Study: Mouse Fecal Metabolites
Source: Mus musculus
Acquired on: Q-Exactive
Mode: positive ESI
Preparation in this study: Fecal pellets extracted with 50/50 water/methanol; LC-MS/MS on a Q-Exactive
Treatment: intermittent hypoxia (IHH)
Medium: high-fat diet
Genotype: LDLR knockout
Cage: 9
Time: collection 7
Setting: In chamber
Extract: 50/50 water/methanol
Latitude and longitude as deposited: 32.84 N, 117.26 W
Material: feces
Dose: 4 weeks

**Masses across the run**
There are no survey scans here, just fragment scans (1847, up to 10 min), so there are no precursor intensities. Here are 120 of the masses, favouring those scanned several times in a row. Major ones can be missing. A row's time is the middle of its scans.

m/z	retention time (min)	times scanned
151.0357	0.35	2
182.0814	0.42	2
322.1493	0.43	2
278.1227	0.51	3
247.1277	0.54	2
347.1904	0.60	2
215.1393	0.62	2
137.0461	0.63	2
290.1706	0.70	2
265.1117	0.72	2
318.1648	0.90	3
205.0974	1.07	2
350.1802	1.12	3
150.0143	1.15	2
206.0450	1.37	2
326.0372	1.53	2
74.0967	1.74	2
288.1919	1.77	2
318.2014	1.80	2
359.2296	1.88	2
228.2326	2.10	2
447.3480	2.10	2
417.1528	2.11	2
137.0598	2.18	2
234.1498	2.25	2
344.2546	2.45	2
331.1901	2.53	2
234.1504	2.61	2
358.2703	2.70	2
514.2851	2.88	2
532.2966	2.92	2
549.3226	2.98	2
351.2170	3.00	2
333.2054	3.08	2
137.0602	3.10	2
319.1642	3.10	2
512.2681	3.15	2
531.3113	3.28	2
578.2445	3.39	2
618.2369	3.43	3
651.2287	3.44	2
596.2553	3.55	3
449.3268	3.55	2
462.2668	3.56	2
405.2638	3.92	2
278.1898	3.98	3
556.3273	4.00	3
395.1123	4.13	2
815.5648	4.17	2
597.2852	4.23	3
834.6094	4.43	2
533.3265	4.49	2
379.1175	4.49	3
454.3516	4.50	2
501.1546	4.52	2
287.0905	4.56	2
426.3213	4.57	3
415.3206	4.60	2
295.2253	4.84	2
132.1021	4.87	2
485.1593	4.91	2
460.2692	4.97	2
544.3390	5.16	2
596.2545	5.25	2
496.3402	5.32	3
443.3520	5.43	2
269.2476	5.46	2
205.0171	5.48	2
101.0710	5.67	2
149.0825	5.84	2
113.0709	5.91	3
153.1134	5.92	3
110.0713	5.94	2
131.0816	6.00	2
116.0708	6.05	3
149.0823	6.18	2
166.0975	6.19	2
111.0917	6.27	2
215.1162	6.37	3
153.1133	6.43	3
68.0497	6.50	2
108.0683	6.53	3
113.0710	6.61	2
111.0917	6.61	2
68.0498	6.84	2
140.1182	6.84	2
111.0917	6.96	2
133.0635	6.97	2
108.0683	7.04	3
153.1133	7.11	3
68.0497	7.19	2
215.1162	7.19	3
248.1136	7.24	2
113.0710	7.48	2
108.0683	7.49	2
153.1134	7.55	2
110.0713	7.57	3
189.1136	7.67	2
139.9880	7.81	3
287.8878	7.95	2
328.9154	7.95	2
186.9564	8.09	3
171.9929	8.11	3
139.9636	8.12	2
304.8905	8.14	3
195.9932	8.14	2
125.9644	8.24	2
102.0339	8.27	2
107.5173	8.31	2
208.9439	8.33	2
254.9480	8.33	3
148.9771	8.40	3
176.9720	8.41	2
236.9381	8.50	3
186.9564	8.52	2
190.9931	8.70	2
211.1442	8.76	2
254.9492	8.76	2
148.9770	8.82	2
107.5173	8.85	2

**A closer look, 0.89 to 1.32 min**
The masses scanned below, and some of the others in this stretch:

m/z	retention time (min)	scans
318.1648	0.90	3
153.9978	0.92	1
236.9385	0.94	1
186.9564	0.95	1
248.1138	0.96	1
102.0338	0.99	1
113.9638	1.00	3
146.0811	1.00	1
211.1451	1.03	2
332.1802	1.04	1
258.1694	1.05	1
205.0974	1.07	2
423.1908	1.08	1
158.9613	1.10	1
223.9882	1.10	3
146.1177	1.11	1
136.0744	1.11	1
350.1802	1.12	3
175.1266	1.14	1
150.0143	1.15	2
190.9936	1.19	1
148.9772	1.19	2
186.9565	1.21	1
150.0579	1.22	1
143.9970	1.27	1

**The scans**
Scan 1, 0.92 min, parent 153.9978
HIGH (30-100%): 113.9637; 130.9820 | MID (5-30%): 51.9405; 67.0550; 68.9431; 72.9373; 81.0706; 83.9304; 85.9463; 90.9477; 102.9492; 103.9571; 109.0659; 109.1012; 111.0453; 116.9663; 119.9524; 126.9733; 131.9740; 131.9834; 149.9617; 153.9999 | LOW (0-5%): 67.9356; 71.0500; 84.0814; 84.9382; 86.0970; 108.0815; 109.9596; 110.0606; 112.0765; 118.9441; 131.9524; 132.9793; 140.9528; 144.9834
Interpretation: Likely inorganic or metal-containing ion.

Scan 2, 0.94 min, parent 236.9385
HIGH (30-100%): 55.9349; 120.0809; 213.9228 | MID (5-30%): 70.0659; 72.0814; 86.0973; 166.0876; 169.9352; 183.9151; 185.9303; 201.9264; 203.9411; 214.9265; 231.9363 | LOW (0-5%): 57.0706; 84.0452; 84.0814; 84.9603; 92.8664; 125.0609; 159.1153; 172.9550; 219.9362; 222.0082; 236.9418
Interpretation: Likely inorganic or metal-containing ion.

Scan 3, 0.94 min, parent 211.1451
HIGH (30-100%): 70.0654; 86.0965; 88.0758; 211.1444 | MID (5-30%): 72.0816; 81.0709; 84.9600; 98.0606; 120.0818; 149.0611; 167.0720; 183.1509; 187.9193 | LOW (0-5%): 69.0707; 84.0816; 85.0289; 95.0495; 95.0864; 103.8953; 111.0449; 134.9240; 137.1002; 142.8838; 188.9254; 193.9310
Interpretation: [M+H]+ of C11H18N2O2; a weak lead is Cyclo(proline-leucine), CC(C)CC1NC(=O)C2CCCN2C1=O or something close to it.
Structure candidates for C11H18N2O2 [M+H]+, most likely first: 0.31 Cyclo(proline-leucine), CC(C)CC1NC(=O)C2CCCN2C1=O; 0.04 CC(C)CC1C(=O)NC2CCCN2C1=O; 0.65 not listed
Peak assignments: 211.1444 = precursor; 120.0818 = C8H10N+ (loss of C3H9NO2); 111.0449 = C6H7O2+ (loss of C5H12N2); 98.0606 = C5H8NO+ (loss of C6H11NO); 95.0864 = C7H11+ (loss of C4H8N2O2); 95.0495 = C6H7O+ (loss of C5H12N2O); 88.0758 = C4H10NO+ (loss of C7H9NO); 86.0965 = C5H12N+ (loss of C6H7NO2); 85.0289 = C4H5O2+ (loss of C7H14N2); 84.0816 = C5H10N+ (loss of C6H9NO2); 81.0709 = C6H9+ (loss of C5H10N2O2); 72.0816 = C4H10N+ (loss of C7H9NO2); 70.0654 = C4H8N+ (loss of C7H11NO2); 69.0707 = C5H9+ (loss of C6H10N2O2)

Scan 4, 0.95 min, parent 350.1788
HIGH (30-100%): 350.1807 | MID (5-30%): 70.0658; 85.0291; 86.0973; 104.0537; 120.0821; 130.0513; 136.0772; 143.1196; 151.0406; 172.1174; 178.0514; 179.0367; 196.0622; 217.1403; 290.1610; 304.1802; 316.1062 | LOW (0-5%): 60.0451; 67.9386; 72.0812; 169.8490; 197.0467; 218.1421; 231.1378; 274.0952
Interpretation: Fragments with one fitting formula: 86.0973 C5H12N+, 85.0291 C4H5O2+, 72.0812 C4H10N+, 70.0658 C4H8N+, 60.0451 C2H6NO+. Formula: undetermined. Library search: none.

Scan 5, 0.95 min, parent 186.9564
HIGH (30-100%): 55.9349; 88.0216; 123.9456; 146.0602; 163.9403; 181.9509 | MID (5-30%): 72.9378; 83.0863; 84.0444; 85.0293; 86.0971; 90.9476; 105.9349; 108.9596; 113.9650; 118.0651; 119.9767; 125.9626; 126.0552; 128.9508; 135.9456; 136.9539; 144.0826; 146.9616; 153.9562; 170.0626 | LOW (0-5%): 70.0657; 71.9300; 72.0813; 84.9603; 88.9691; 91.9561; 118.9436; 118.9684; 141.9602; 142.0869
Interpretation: Reads as iron adduct ion (FeC4H5NO4+).

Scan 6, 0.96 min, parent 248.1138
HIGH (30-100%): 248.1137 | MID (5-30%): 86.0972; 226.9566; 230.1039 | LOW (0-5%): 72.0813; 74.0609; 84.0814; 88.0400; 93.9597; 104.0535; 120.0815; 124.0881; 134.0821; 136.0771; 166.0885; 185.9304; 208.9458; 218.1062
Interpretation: Mass differences fit H2O to 230.1039, C6H8O6 to 72.0813. Fragments with one fitting formula: 134.0821 C5H12NO3+, 88.0400 C3H6NO2+, 86.0972 C5H12N+, 84.0814 C5H10N+, 74.0609 C3H8NO+, 72.0813 C4H10N+. Formula: undetermined. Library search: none.

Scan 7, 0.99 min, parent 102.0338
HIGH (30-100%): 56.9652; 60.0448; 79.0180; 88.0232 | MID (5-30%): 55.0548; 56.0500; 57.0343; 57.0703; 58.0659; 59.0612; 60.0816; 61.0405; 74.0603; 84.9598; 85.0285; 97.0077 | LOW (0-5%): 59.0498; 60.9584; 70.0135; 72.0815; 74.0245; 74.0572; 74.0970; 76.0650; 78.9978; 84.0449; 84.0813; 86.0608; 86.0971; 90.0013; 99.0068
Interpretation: Fragments with one fitting formula: 57.0343 C3H5O+. Formula: undetermined. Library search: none.

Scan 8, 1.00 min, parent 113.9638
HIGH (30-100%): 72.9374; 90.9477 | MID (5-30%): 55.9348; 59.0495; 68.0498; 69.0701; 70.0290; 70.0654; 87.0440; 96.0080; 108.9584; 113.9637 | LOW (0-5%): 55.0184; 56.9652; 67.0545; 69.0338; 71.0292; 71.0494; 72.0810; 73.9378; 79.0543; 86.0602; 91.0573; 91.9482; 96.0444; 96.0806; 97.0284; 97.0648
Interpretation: Reads as iron adduct ion (FeC2H4NO+).

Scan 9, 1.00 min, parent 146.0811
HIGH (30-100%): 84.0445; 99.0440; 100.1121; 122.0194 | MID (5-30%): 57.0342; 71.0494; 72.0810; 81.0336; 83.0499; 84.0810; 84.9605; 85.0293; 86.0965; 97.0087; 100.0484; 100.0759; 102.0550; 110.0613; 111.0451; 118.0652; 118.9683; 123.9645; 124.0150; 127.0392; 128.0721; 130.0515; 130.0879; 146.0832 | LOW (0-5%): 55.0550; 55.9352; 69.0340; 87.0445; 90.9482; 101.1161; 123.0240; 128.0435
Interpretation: Ion formula probably C6H12NO3+. A better scan would help confirm this.

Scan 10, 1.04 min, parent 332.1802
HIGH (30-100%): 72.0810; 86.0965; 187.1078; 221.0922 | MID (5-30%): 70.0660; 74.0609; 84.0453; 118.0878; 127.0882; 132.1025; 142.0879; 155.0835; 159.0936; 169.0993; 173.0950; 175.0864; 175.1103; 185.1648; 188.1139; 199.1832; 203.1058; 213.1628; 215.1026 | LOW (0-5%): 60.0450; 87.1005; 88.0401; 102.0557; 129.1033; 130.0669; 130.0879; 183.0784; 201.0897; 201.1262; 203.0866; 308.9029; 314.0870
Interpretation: [M+H]+ of C14H25N3O6; a weak lead is Asp-Val-Val, CC(C)C(NC(=O)C(NC(=O)C(N)CC(=O)O)C(C)C)C(=O)O or something close to it. Class: Polypeptides.
Peak assignments: 221.0922 = C11H13N2O3+; 215.1026 = C9H15N2O4+ (loss of C5H11NO2); 203.1058 = C13H15O2+; 187.1078 = C8H15N2O3+ (loss of C6H11NO3); 185.1648 = C10H21N2O+ (loss of C4H5NO5); 175.0864 = C10H11N2O+; 132.1025 = C6H14NO2+; 86.0965 = C5H12N+; 84.0453 = C4H6NO+; 74.0609 = C3H8NO+; 72.0810 = C4H10N+; 70.0660 = C4H8N+

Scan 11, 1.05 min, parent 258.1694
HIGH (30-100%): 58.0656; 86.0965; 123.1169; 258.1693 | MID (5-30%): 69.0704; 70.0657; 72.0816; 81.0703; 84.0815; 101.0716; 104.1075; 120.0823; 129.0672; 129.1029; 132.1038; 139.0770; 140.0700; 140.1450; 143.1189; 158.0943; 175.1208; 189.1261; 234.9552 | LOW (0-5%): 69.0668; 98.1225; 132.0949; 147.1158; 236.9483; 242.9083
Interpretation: Ion formula probably C13H24NO4+. This spectrum alone may not be enough to confirm it.
Structure candidates for C13H23NO4 [M+H]+, most likely first: 0.28 4-oxo-4-(2,2,6,6-tetramethylpiperidin-4-yl)oxybutanoic acid, CC1(C)CC(OC(=O)CCC(=O)O)CC(C)(C)N1; 0.05 COC(=O)CC(=O)OC1CC(C)(C)NC(C)(C)C1; 0.67 not listed
Peak assignments: 258.1693 = precursor; 140.0700 = C7H10NO2+ (loss of C6H14O2); 123.1169 = C9H15+ (loss of C4H9NO4); 104.1075 = C5H14NO+ (loss of C8H10O3); 86.0965 = C5H12N+ (loss of C8H12O4); 84.0815 = C5H10N+ (loss of C8H14O4); 81.0703 = C6H9+ (loss of C7H15NO4); 72.0816 = C4H10N+ (loss of C9H14O4); 70.0657 = C4H8N+ (loss of C9H16O4); 69.0704 = C5H9+ (loss of C8H15NO4); 58.0656 = C3H8N+

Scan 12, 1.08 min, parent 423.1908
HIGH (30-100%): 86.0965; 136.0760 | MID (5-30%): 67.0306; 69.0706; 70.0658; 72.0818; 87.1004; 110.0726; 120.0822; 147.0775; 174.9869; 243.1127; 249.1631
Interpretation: Fragments with one fitting formula: 86.0965 C5H12N+, 72.0818 C4H10N+, 70.0658 C4H8N+, 69.0706 C5H9+. Formula: undetermined. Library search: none.

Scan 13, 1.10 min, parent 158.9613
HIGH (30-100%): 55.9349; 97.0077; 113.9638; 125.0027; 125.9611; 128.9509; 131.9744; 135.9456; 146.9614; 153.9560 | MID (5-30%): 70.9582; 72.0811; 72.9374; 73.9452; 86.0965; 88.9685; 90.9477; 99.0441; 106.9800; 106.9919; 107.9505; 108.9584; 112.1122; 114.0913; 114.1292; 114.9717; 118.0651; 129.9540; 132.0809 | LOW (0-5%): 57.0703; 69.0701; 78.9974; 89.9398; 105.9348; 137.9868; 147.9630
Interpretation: Likely salt cluster ion.

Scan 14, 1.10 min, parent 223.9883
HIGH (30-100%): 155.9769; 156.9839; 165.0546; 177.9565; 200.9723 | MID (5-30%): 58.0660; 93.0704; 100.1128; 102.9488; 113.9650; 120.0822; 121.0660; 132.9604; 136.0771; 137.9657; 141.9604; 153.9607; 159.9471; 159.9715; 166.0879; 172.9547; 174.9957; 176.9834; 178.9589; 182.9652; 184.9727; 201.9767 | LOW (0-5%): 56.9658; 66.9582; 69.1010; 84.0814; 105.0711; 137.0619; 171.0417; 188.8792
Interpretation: Likely inorganic or metal-containing ion.

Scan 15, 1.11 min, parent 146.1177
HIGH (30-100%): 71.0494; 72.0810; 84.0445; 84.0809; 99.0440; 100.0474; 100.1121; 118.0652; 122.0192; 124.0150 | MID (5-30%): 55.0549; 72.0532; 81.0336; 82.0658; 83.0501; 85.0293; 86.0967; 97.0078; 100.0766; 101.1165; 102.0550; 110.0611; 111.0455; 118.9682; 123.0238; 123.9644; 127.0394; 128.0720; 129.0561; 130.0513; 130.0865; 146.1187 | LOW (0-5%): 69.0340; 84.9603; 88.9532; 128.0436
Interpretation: The ion is C7H16NO2+. Some main peaks are unassigned, so the spectrum may be mixed.

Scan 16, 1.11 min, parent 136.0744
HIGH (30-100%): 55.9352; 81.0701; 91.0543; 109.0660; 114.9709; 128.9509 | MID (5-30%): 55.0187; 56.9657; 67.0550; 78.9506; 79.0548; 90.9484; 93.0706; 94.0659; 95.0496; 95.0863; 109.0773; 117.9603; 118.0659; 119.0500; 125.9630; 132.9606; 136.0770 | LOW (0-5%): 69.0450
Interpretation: Fragments with one fitting formula: 94.0659 C6H8N+, 91.0543 C7H7+, 81.0701 C6H9+, 79.0548 C6H7+, 67.0550 C5H7+, 55.0187 C3H3O+. Formula: undetermined. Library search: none.

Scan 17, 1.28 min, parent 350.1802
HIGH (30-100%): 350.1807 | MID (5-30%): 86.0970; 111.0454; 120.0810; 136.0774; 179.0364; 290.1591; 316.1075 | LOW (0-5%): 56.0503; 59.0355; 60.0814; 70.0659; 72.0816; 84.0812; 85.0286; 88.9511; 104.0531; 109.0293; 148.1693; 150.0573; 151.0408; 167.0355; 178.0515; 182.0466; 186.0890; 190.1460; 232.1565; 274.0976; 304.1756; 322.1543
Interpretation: Ion formula probably C15H28NO8+. A better scan would help confirm this.
Peak assignments: 350.1807 = precursor; 304.1756 = C14H26NO6+ (loss of CH2O2); 290.1591 = C13H24NO6+ (loss of C2H4O2); 120.0810 = C8H10N+; 109.0293 = C6H5O2+; 86.0970 = C5H12N+; 85.0286 = C4H5O2+; 84.0812 = C5H10N+; 72.0816 = C4H10N+; 70.0659 = C4H8N+; 60.0814 = C3H10N+; 56.0503 = C3H6N+

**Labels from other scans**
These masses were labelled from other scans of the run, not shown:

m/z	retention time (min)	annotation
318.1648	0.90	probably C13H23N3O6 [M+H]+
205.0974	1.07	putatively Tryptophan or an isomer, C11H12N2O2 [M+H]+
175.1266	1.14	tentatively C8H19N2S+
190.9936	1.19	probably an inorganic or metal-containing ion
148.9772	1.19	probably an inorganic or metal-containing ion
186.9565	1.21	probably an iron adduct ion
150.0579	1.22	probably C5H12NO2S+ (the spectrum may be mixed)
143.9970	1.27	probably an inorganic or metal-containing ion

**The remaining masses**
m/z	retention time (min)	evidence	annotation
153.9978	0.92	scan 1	probably an inorganic or metal-containing ion
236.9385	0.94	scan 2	probably an inorganic or metal-containing ion
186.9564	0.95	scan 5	probably an iron adduct ion
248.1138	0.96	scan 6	unknown
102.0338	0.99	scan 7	unknown
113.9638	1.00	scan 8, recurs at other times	probably an iron adduct ion (perhaps background, or a peak's tail)
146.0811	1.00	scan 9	tentatively C6H12NO3+
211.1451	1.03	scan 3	tentatively Cyclo(proline-leucine) or an isomer, C11H18N2O2 [M+H]+
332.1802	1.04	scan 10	tentatively Asp-Val-Val or an isomer, C14H25N3O6 [M+H]+
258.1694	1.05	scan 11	tentatively C13H24NO4+
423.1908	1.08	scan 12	unknown
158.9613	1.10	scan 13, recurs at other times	probably a salt cluster ion (perhaps background, or a peak's tail)
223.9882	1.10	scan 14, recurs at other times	probably an inorganic or metal-containing ion (perhaps background, or a peak's tail)
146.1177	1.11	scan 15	probably C7H16NO2+ (the spectrum may be mixed)
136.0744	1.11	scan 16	unknown
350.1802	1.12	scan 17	tentatively C15H28NO8+
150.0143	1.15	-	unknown